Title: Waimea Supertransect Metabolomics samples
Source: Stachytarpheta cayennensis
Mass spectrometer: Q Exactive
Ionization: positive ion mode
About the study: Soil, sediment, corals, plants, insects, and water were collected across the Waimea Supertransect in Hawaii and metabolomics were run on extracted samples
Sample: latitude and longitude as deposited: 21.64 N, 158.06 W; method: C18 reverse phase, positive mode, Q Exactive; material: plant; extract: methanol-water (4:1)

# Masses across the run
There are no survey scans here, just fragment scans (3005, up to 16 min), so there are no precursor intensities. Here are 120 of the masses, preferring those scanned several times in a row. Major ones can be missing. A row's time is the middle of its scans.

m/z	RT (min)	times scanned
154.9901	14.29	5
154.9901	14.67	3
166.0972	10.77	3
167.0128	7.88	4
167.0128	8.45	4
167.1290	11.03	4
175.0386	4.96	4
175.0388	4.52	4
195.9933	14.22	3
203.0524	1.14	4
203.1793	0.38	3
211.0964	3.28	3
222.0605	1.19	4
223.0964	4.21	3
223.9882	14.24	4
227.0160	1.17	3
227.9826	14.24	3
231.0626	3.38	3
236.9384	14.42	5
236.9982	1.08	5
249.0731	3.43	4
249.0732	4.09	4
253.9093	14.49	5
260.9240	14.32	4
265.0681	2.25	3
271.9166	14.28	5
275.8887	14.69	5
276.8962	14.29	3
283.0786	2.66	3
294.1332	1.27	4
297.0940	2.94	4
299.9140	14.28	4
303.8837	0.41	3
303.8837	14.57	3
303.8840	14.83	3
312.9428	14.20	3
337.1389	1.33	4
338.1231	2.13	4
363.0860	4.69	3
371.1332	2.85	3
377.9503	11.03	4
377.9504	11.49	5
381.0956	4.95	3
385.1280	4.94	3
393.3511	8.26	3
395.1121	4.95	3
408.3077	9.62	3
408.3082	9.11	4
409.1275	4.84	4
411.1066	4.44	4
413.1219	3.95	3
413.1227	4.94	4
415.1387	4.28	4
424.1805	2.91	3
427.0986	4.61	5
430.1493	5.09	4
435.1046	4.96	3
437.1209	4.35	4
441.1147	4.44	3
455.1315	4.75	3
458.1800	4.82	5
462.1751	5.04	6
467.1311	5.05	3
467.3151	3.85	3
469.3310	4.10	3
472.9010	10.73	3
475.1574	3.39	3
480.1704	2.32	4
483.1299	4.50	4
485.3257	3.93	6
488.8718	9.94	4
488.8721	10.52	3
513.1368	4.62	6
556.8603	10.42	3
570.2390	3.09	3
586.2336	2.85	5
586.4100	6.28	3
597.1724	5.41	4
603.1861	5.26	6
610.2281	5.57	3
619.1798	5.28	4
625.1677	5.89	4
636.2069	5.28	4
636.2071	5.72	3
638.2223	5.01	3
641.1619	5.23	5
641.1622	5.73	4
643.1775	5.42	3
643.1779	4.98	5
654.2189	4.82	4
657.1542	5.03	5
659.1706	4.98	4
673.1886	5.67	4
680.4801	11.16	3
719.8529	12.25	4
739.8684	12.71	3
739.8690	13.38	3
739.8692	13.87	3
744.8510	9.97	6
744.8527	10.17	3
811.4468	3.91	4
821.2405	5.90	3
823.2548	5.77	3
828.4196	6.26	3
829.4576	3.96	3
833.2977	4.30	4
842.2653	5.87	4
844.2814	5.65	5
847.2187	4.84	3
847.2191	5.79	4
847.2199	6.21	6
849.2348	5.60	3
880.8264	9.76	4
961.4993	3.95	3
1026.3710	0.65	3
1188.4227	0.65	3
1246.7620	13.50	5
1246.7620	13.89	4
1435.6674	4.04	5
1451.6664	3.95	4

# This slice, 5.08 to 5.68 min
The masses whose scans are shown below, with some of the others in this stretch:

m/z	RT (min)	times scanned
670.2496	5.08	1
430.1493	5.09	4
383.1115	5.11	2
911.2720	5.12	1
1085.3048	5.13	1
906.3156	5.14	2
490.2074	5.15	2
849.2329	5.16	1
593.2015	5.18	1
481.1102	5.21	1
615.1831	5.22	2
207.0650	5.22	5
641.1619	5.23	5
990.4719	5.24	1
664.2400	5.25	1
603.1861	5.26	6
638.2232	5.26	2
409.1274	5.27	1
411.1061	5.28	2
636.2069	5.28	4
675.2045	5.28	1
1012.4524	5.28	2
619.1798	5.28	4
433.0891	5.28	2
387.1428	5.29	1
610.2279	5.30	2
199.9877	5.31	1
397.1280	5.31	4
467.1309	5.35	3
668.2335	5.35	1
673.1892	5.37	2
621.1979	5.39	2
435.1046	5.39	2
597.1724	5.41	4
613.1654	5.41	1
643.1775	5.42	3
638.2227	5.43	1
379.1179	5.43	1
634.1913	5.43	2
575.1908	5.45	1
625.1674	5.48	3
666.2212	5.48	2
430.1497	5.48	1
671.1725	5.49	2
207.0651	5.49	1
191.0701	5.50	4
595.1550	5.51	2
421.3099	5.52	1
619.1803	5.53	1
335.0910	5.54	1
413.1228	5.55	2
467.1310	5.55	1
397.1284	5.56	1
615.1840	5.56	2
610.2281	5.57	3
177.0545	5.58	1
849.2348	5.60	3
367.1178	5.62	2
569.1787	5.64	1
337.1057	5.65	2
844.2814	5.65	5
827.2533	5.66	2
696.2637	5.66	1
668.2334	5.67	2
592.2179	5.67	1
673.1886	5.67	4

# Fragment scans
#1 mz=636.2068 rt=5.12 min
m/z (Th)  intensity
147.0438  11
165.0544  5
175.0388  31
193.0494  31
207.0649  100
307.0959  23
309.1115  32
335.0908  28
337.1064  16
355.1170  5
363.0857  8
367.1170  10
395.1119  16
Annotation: Tentative composition C33H34NO12+. Estimated probability 0.78.
Fragment ions:
395.1119 C22H19O7+
367.1170 C21H19O6+
363.0857 C21H15O6+
355.1170 C20H19O6+
337.1064 C20H17O5+
335.0908 C20H15O5+
207.0649 C11H11O4+
193.0494 C10H9O4+
175.0388 C10H7O3+
165.0544 C9H9O3+
147.0438 C9H7O2+

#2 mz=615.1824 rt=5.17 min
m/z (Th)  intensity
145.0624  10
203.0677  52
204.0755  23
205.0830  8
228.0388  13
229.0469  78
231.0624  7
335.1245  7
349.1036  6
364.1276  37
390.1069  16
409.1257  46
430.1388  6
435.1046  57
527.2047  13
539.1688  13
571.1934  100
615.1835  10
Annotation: C32H32NaO11+; most likely C32H32O11 as [M+Na]+. No structure assigned. Estimated probability 0.72.
Fragment ions:
615.1835 C32H32NaO11+ (precursor)
571.1934 C31H32NaO9+
539.1688 C30H28NaO8+
527.2047 C30H32NaO7+
435.1046 C22H20NaO8+
409.1257 C21H22NaO7+
390.1069 C21H19NaO6+•
364.1276 C20H21NaO5+•
231.0624 C11H12NaO4+
229.0469 C11H10NaO4+
228.0388 C11H9NaO4+•
205.0830 C10H14NaO3+
204.0755 C10H13NaO3+•
203.0677 C10H12NaO3+
145.0624 C8H10NaO+

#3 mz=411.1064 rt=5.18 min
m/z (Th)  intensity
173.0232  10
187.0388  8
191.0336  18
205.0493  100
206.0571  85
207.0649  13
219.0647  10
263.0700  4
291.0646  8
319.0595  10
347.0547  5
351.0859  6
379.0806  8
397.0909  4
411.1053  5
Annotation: Tentative composition C22H19O8+. Estimated probability 0.52.
Fragment ions:
411.1053 C22H19O8+ (precursor)
379.0806 C21H15O7+
351.0859 C20H15O6+
347.0547 C20H11O6+
263.0700 C17H11O3+
219.0647 C12H11O4+
207.0649 C11H11O4+
206.0571 C11H10O4+•
205.0493 C11H9O4+
191.0336 C10H7O4+
187.0388 C11H7O3+

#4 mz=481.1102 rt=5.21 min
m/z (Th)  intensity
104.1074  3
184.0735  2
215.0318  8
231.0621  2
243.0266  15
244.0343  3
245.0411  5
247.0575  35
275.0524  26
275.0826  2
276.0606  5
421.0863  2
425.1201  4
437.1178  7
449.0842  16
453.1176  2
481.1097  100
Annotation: C23H22NaO10+; most likely C23H22O10 as [M+Na]+. No structure assigned. Estimated probability 0.88.
Fragment ions:
481.1097 C23H22NaO10+ (precursor)
453.1176 C22H22NaO9+
449.0842 C22H18NaO9+
425.1201 C21H22NaO8+
276.0606 C12H13NaO6+•
275.0524 C12H12NaO6+
247.0575 C11H12NaO5+
243.0266 C11H8NaO5+
215.0318 C10H8NaO4+

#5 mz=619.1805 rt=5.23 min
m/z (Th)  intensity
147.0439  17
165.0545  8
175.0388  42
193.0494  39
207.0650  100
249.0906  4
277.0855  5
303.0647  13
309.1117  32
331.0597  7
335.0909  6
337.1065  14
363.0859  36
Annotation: Tentative composition C33H31O12+. Estimated probability 0.75.
Fragment ions:
363.0859 C21H15O6+
337.1065 C20H17O5+
335.0909 C20H15O5+
331.0597 C20H11O5+
309.1117 C19H17O4+
303.0647 C19H11O4+
277.0855 C18H13O3+
249.0906 C17H13O2+
207.0650 C11H11O4+
193.0494 C10H9O4+
175.0388 C10H7O3+
165.0545 C9H9O3+
147.0439 C9H7O2+

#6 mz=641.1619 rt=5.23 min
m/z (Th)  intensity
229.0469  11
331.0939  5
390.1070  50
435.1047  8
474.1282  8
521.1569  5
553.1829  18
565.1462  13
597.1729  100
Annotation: Tentative composition C33H30NaO12+. This ion alone may not settle the call. Estimated probability 0.73.
Fragment ions:
597.1729 C32H30NaO10+
565.1462 C31H26NaO9+
553.1829 C31H30NaO8+
521.1569 C30H26NaO7+
435.1047 C22H20NaO8+
390.1070 C21H19NaO6+•
331.0939 C19H16NaO4+
229.0469 C11H10NaO4+

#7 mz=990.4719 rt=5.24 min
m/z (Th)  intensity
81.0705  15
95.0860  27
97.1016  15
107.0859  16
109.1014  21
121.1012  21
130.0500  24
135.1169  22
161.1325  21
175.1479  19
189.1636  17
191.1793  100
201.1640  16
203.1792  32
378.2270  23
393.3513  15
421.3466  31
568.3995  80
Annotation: By mass alone: 161.1325 C12H17+, 135.1169 C10H15+, 130.0500 C5H8NO3+, 121.1012 C9H13+, 109.1014 C8H13+, 107.0859 C8H11+, 97.1016 C7H13+, 95.0860 C7H11+, 81.0705 C6H9+.

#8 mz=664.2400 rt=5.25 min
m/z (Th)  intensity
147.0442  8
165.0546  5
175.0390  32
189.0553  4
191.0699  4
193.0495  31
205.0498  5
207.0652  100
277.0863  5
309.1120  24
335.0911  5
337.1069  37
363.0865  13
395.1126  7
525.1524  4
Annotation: Tentative formulas, best first: C35H38NO12+ 0.09.

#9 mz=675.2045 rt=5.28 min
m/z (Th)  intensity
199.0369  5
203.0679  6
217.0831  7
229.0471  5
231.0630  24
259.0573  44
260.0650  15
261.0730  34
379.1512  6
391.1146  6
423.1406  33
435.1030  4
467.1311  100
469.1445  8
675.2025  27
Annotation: C34H36NaO13+; most likely C34H36O13 as [M+Na]+. No structure assigned. Estimated probability 0.88.
Fragment ions:
675.2025 C34H36NaO13+ (precursor)
469.1445 C32H21O4+
467.1311 C23H24NaO9+
391.1146 C21H20NaO6+
379.1512 C21H24NaO5+
261.0730 C12H14NaO5+
259.0573 C12H12NaO5+
231.0630 C11H12NaO4+
229.0471 C11H10NaO4+
217.0831 C11H14NaO3+
203.0679 C10H12NaO3+
199.0369 C10H8NaO3+

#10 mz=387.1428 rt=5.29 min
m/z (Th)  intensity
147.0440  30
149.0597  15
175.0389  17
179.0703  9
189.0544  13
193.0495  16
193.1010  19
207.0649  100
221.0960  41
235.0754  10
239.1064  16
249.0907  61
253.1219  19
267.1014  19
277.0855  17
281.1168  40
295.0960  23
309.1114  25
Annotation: C21H23O7+; most likely C21H22O7 as [M+H]+. No structure assigned. Estimated probability 0.70.
Fragment ions:
295.0960 C18H15O4+
281.1168 C18H17O3+
277.0855 C18H13O3+
267.1014 C17H15O3+
253.1219 C17H17O2+
249.0907 C17H13O2+
239.1064 C16H15O2+
235.0754 C16H11O2+
221.0960 C16H13O+
207.0649 C11H11O4+
193.1010 C15H13+
193.0495 C10H9O4+
189.0544 C11H9O3+
179.0703 C10H11O3+
175.0389 C10H7O3+
149.0597 C9H9O2+
147.0440 C9H7O2+

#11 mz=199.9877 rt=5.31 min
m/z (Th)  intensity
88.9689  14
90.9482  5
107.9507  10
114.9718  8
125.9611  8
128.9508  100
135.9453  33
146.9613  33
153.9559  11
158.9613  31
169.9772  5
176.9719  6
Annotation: Likely inorganic or metal-containing ion. Estimated probability 0.80.

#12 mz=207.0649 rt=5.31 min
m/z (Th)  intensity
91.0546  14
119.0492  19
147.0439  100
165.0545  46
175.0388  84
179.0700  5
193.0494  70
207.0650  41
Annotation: Ion formula C11H11O4+; adduct and structure open. Estimated probability 1.00.
Fragment ions:
207.0650 C11H11O4+ (precursor)
193.0494 C10H9O4+
179.0700 C10H11O3+
175.0388 C10H7O3+
165.0545 C9H9O3+
147.0439 C9H7O2+
119.0492 C8H7O+
91.0546 C7H7+

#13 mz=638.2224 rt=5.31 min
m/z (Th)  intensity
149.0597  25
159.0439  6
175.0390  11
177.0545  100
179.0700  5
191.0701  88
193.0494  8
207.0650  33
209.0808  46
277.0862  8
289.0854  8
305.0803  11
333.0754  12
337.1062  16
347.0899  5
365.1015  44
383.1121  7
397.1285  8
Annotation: C33H36NO12+; most likely C33H32O12 as [M+NH4]+. No structure assigned. Estimated probability 0.91.
Fragment ions:
397.1285 C22H21O7+
383.1121 C21H19O7+
365.1015 C21H17O6+
333.0754 C20H13O5+
305.0803 C19H13O4+
277.0862 C18H13O3+
209.0808 C11H13O4+
207.0650 C11H11O4+
193.0494 C10H9O4+
191.0701 C11H11O3+
179.0700 C10H11O3+
177.0545 C10H9O3+
175.0390 C10H7O3+
159.0439 C10H7O2+
149.0597 C9H9O2+

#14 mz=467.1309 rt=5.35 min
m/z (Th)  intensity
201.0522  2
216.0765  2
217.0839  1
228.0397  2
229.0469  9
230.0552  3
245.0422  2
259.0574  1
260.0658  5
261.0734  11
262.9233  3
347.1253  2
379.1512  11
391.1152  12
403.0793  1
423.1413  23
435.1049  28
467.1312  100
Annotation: C23H24NaO9+; most likely C23H24O9 as [M+Na]+. No structure assigned. Estimated probability 0.96.
Fragment ions:
467.1312 C23H24NaO9+ (precursor)
435.1049 C22H20NaO8+
423.1413 C22H24NaO7+
391.1152 C21H20NaO6+
379.1512 C21H24NaO5+
347.1253 C20H20NaO4+
261.0734 C12H14NaO5+
260.0658 C12H13NaO5+•
259.0574 C12H12NaO5+
245.0422 C11H10NaO5+
229.0469 C11H10NaO4+
217.0839 C11H14NaO3+
201.0522 C10H10NaO3+

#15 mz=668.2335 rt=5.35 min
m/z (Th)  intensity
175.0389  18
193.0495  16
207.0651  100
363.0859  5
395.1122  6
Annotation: Tentative composition C34H38NO13+. Estimated probability 0.70.
Fragment ions:
395.1122 C22H19O7+
363.0859 C21H15O6+
207.0651 C11H11O4+
193.0495 C10H9O4+
175.0389 C10H7O3+

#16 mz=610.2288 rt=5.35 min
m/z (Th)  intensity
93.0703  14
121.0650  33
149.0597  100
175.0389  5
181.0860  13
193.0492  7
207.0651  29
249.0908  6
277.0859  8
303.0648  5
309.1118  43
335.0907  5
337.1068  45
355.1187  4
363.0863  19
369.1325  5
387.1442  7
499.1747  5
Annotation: Comes out with scan 2, and the two masses fit one molecule, C32H32O11, as [M+Na]+ there and [M+NH4]+ here. So this ion is probably C32H36NO11+.
Fragment ions:
499.1747 C30H27O7+
387.1442 C21H23O7+
363.0863 C21H15O6+
355.1187 C20H19O6+
337.1068 C20H17O5+
309.1118 C19H17O4+
303.0648 C19H11O4+
277.0859 C18H13O3+
249.0908 C17H13O2+
207.0651 C11H11O4+
193.0492 C10H9O4+
181.0860 C10H13O3+
175.0389 C10H7O3+
149.0597 C9H9O2+
121.0650 C8H9O+
93.0703 C7H9+

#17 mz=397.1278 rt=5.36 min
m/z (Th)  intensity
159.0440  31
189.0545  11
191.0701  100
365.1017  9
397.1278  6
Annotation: Ion formula C22H21O7+; adduct and structure open. May be an in-source fragment. Estimated probability 0.99.
Fragment ions:
397.1278 C22H21O7+ (precursor)
365.1017 C21H17O6+
191.0701 C11H11O3+
189.0545 C11H9O3+
159.0440 C10H7O2+

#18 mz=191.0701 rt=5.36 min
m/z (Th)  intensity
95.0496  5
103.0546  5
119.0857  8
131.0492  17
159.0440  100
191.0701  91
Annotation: Ion formula C11H11O3+; adduct and structure open. Estimated probability 1.00.
Fragment ions:
191.0701 C11H11O3+ (precursor)
159.0440 C10H7O2+
131.0492 C9H7O+
119.0857 C9H11+
103.0546 C8H7+
95.0496 C6H7O+

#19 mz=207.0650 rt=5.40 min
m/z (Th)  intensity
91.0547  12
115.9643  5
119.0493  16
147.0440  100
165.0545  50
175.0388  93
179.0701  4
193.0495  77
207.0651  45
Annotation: Ion formula C11H11O4+; adduct and structure open. Estimated probability 1.00.
Fragment ions:
207.0651 C11H11O4+ (precursor)
193.0495 C10H9O4+
179.0701 C10H11O3+
175.0388 C10H7O3+
165.0545 C9H9O3+
147.0440 C9H7O2+
119.0493 C8H7O+
91.0547 C7H7+

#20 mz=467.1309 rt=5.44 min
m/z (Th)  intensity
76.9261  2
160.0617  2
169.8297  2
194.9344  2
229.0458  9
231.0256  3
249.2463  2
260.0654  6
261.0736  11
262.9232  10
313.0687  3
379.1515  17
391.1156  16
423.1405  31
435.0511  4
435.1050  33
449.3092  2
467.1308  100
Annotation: C23H24NaO9+; most likely C23H24O9 as [M+Na]+. No structure assigned. Estimated probability 0.96.
Fragment ions:
467.1308 C23H24NaO9+ (precursor)
435.1050 C22H20NaO8+
391.1156 C21H20NaO6+
379.1515 C21H24NaO5+
313.0687 C15H14NaO6+
261.0736 C12H14NaO5+
260.0654 C12H13NaO5+•

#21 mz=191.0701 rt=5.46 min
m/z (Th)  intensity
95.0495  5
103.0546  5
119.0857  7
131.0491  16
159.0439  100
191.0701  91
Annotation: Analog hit: Sinapyl alcohol | COc1cc(C=CCO)cc(OC)c1O | [M+H-H2O]+ | delta -2.0157 | -H2. Ion formula C11H11O3+. The link is tentative.
Fragment ions:
191.0701 C11H11O3+ (precursor)
159.0439 C10H7O2+
131.0491 C9H7O+
119.0857 C9H11+
103.0546 C8H7+
95.0495 C6H7O+

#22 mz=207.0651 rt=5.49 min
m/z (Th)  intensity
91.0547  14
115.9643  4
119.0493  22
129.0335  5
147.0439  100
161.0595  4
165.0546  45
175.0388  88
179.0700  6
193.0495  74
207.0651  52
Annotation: Ion formula C11H11O4+; adduct and structure open. Estimated probability 1.00.
Fragment ions:
207.0651 C11H11O4+ (precursor)
193.0495 C10H9O4+
179.0700 C10H11O3+
175.0388 C10H7O3+
165.0546 C9H9O3+
161.0595 C10H9O2+
147.0439 C9H7O2+
129.0335 C9H5O+
119.0493 C8H7O+
91.0547 C7H7+

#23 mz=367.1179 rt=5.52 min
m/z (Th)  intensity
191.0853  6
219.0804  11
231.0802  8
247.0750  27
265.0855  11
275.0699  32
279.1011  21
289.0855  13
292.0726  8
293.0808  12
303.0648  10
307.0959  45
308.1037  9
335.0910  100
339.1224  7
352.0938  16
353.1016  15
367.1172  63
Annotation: Ion formula C21H19O6+; adduct and structure open. Estimated probability 0.99.
Fragment ions:
367.1172 C21H19O6+ (precursor)
353.1016 C20H17O6+
352.0938 C20H16O6+•
339.1224 C20H19O5+
335.0910 C20H15O5+
307.0959 C19H15O4+
303.0648 C19H11O4+
293.0808 C18H13O4+
289.0855 C19H13O3+
279.1011 C18H15O3+
275.0699 C18H11O3+
265.0855 C17H13O3+
247.0750 C17H11O2+
231.0802 C17H11O+
219.0804 C16H11O+
191.0853 C15H11+

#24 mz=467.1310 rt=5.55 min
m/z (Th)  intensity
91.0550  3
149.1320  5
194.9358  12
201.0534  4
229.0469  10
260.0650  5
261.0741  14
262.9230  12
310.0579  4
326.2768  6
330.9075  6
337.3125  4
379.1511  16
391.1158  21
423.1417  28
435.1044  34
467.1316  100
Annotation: C23H24NaO9+; most likely C23H24O9 as [M+Na]+. No structure assigned. Estimated probability 0.95.
Fragment ions:
467.1316 C23H24NaO9+ (precursor)
435.1044 C22H20NaO8+
423.1417 C22H24NaO7+
391.1158 C21H20NaO6+
379.1511 C21H24NaO5+
261.0741 C12H14NaO5+
260.0650 C12H13NaO5+•
229.0469 C11H10NaO4+
201.0534 C10H10NaO3+
149.1320 C11H17+
91.0550 C7H7+

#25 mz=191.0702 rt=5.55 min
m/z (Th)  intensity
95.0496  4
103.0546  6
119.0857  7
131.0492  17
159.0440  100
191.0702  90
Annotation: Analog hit: Sinapyl alcohol | COc1cc(C=CCO)cc(OC)c1O | [M+H-H2O]+ | delta -2.0157 | -H2. Ion formula C11H11O3+. The link is tentative.
Fragment ions:
191.0702 C11H11O3+ (precursor)
159.0440 C10H7O2+
131.0492 C9H7O+
119.0857 C9H11+
103.0546 C8H7+
95.0496 C6H7O+

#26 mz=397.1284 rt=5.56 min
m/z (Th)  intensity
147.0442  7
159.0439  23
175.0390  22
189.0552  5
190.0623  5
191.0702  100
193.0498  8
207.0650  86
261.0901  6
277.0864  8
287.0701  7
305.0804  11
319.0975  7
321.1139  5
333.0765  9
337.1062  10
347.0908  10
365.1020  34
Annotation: Ion formula C22H21O7+; adduct and structure open. Estimated probability 0.97.
Chance of each structure for C22H20O7 [M+H]+:
0.13 Preussomerin YT2, COC1CCC23Oc4cccc5c4C(Oc4ccc(O)c1c42)(O3)C(OC)CC5=O
0.03 COC(=O)C1=COC2OC3C(=Cc4ccc(C)c(OC)c4)C(=O)OC34C=CC1C24
0.84 not listed
Fragment ions:
365.1020 C21H17O6+
347.0908 C21H15O5+
333.0765 C20H13O5+
321.1139 C20H17O4+
319.0975 C20H15O4+
305.0804 C19H13O4+
287.0701 C19H11O3+
277.0864 C18H13O3+
207.0650 C11H11O4+
193.0498 C10H9O4+
191.0702 C11H11O3+
189.0552 C11H9O3+
175.0390 C10H7O3+
159.0439 C10H7O2+
147.0442 C9H7O2+

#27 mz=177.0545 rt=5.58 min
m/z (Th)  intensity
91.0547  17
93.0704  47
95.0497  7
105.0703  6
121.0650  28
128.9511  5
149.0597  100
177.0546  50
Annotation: Ion formula C10H9O3+; adduct and structure open. Estimated probability 1.00. Likely class: Benzofurans. May be an in-source fragment.
Fragment ions:
177.0546 C10H9O3+ (precursor)
149.0597 C9H9O2+
121.0650 C8H9O+
105.0703 C8H9+
95.0497 C6H7O+
93.0704 C7H9+
91.0547 C7H7+

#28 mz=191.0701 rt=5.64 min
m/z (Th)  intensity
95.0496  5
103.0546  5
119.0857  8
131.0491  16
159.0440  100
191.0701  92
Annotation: Ion formula C11H11O3+; adduct and structure open. Estimated probability 1.00.
Fragment ions:
191.0701 C11H11O3+ (precursor)
159.0440 C10H7O2+
131.0491 C9H7O+
119.0857 C9H11+
103.0546 C8H7+
95.0496 C6H7O+

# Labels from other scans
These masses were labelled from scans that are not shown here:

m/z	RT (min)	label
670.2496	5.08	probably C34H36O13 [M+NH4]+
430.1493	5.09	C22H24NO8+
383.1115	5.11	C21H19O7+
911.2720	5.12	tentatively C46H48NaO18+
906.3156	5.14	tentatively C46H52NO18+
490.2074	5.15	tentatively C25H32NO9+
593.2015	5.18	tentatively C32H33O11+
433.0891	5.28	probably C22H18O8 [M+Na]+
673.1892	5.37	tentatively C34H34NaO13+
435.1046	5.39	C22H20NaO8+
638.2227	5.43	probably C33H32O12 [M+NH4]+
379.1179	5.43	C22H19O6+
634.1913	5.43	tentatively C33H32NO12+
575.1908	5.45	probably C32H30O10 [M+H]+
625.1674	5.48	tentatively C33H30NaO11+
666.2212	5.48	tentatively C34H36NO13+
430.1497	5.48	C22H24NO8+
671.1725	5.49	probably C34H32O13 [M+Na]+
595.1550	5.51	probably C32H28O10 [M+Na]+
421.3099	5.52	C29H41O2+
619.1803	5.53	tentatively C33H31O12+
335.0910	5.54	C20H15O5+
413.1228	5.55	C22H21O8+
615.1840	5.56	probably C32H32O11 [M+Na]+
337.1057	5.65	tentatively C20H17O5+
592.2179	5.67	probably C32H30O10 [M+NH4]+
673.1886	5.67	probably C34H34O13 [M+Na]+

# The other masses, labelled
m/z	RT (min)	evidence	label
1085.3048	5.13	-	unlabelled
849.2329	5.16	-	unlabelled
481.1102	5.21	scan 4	probably C23H22O10 [M+Na]+
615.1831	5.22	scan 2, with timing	probably [M+Na]+ of the molecule that gives 610.2279 (C32H32O11)
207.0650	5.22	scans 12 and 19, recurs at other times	C11H11O4+ (perhaps background, or a peak's tail)
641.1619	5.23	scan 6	tentatively C33H30NaO12+
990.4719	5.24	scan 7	unlabelled
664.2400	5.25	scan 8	unlabelled
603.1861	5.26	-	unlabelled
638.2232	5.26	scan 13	probably C33H32O12 [M+NH4]+
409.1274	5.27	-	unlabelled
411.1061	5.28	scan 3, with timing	probably [M+H]+ of the molecule that gives 433.0891 (C22H18O8)
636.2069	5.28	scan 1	tentatively C33H34NO12+
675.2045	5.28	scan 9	probably C34H36O13 [M+Na]+
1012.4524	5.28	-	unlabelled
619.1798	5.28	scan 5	tentatively C33H31O12+
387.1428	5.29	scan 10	probably C21H22O7 [M+H]+
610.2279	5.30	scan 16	probably C32H32O11 [M+NH4]+
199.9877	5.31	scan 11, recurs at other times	probably an inorganic or metal-containing ion (perhaps background, or a peak's tail)
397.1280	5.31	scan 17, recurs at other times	C22H21O7+ (perhaps background, or a peak's tail)
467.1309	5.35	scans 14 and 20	probably C23H24O9 [M+Na]+
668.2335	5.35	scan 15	tentatively C34H38NO13+
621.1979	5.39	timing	probably [M+H]+ of the molecule that gives 638.2227 (C33H32O12)
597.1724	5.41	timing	probably [M+Na]+ of the molecule that gives 575.1908 (C32H30O10)
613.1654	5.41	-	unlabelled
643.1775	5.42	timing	probably [M+Na]+ of the molecule that gives 638.2227 (C33H32O12)
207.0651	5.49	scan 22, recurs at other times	C11H11O4+ (perhaps background, or a peak's tail)
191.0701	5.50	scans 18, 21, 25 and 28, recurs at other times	C11H11O3+ (perhaps background, or a peak's tail)
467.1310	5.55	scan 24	probably C23H24O9 [M+Na]+
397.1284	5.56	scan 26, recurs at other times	C22H21O7+ (perhaps background, or a peak's tail)
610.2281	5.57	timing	probably [M+NH4]+ of the molecule that gives 615.1840 (C32H32O11)
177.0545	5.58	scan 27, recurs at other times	C10H9O3+ (perhaps background, or a peak's tail)
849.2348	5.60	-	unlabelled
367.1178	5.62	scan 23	C21H19O6+
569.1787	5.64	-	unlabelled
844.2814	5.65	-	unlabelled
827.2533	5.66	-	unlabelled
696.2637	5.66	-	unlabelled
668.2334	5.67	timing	probably [M+NH4]+ of the molecule that gives 673.1886 (C34H34O13)

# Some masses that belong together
- At 5.28 min, 2 masses probably come from one molecule, C22H18O8: 433.0891 [M+Na]+ and 411.1061 [M+H]+.
- At 5.30 min, 2 masses probably come from one molecule, C32H32O11: 610.2279 [M+NH4]+ and 615.1831 [M+Na]+.
- At 5.43 min, 3 masses probably come from one molecule, C33H32O12: 638.2227 [M+NH4]+, 621.1979 [M+H]+ and 643.1775 [M+Na]+.
- At 5.45 min, 2 masses probably come from one molecule, C32H30O10: 575.1908 [M+H]+ and 597.1724 [M+Na]+.
- At 5.56 min, 2 masses probably come from one molecule, C32H32O11: 615.1840 [M+Na]+ and 610.2281 [M+NH4]+.
- At 5.67 min, 2 masses probably come from one molecule, C34H34O13: 673.1886 [M+Na]+ and 668.2334 [M+NH4]+.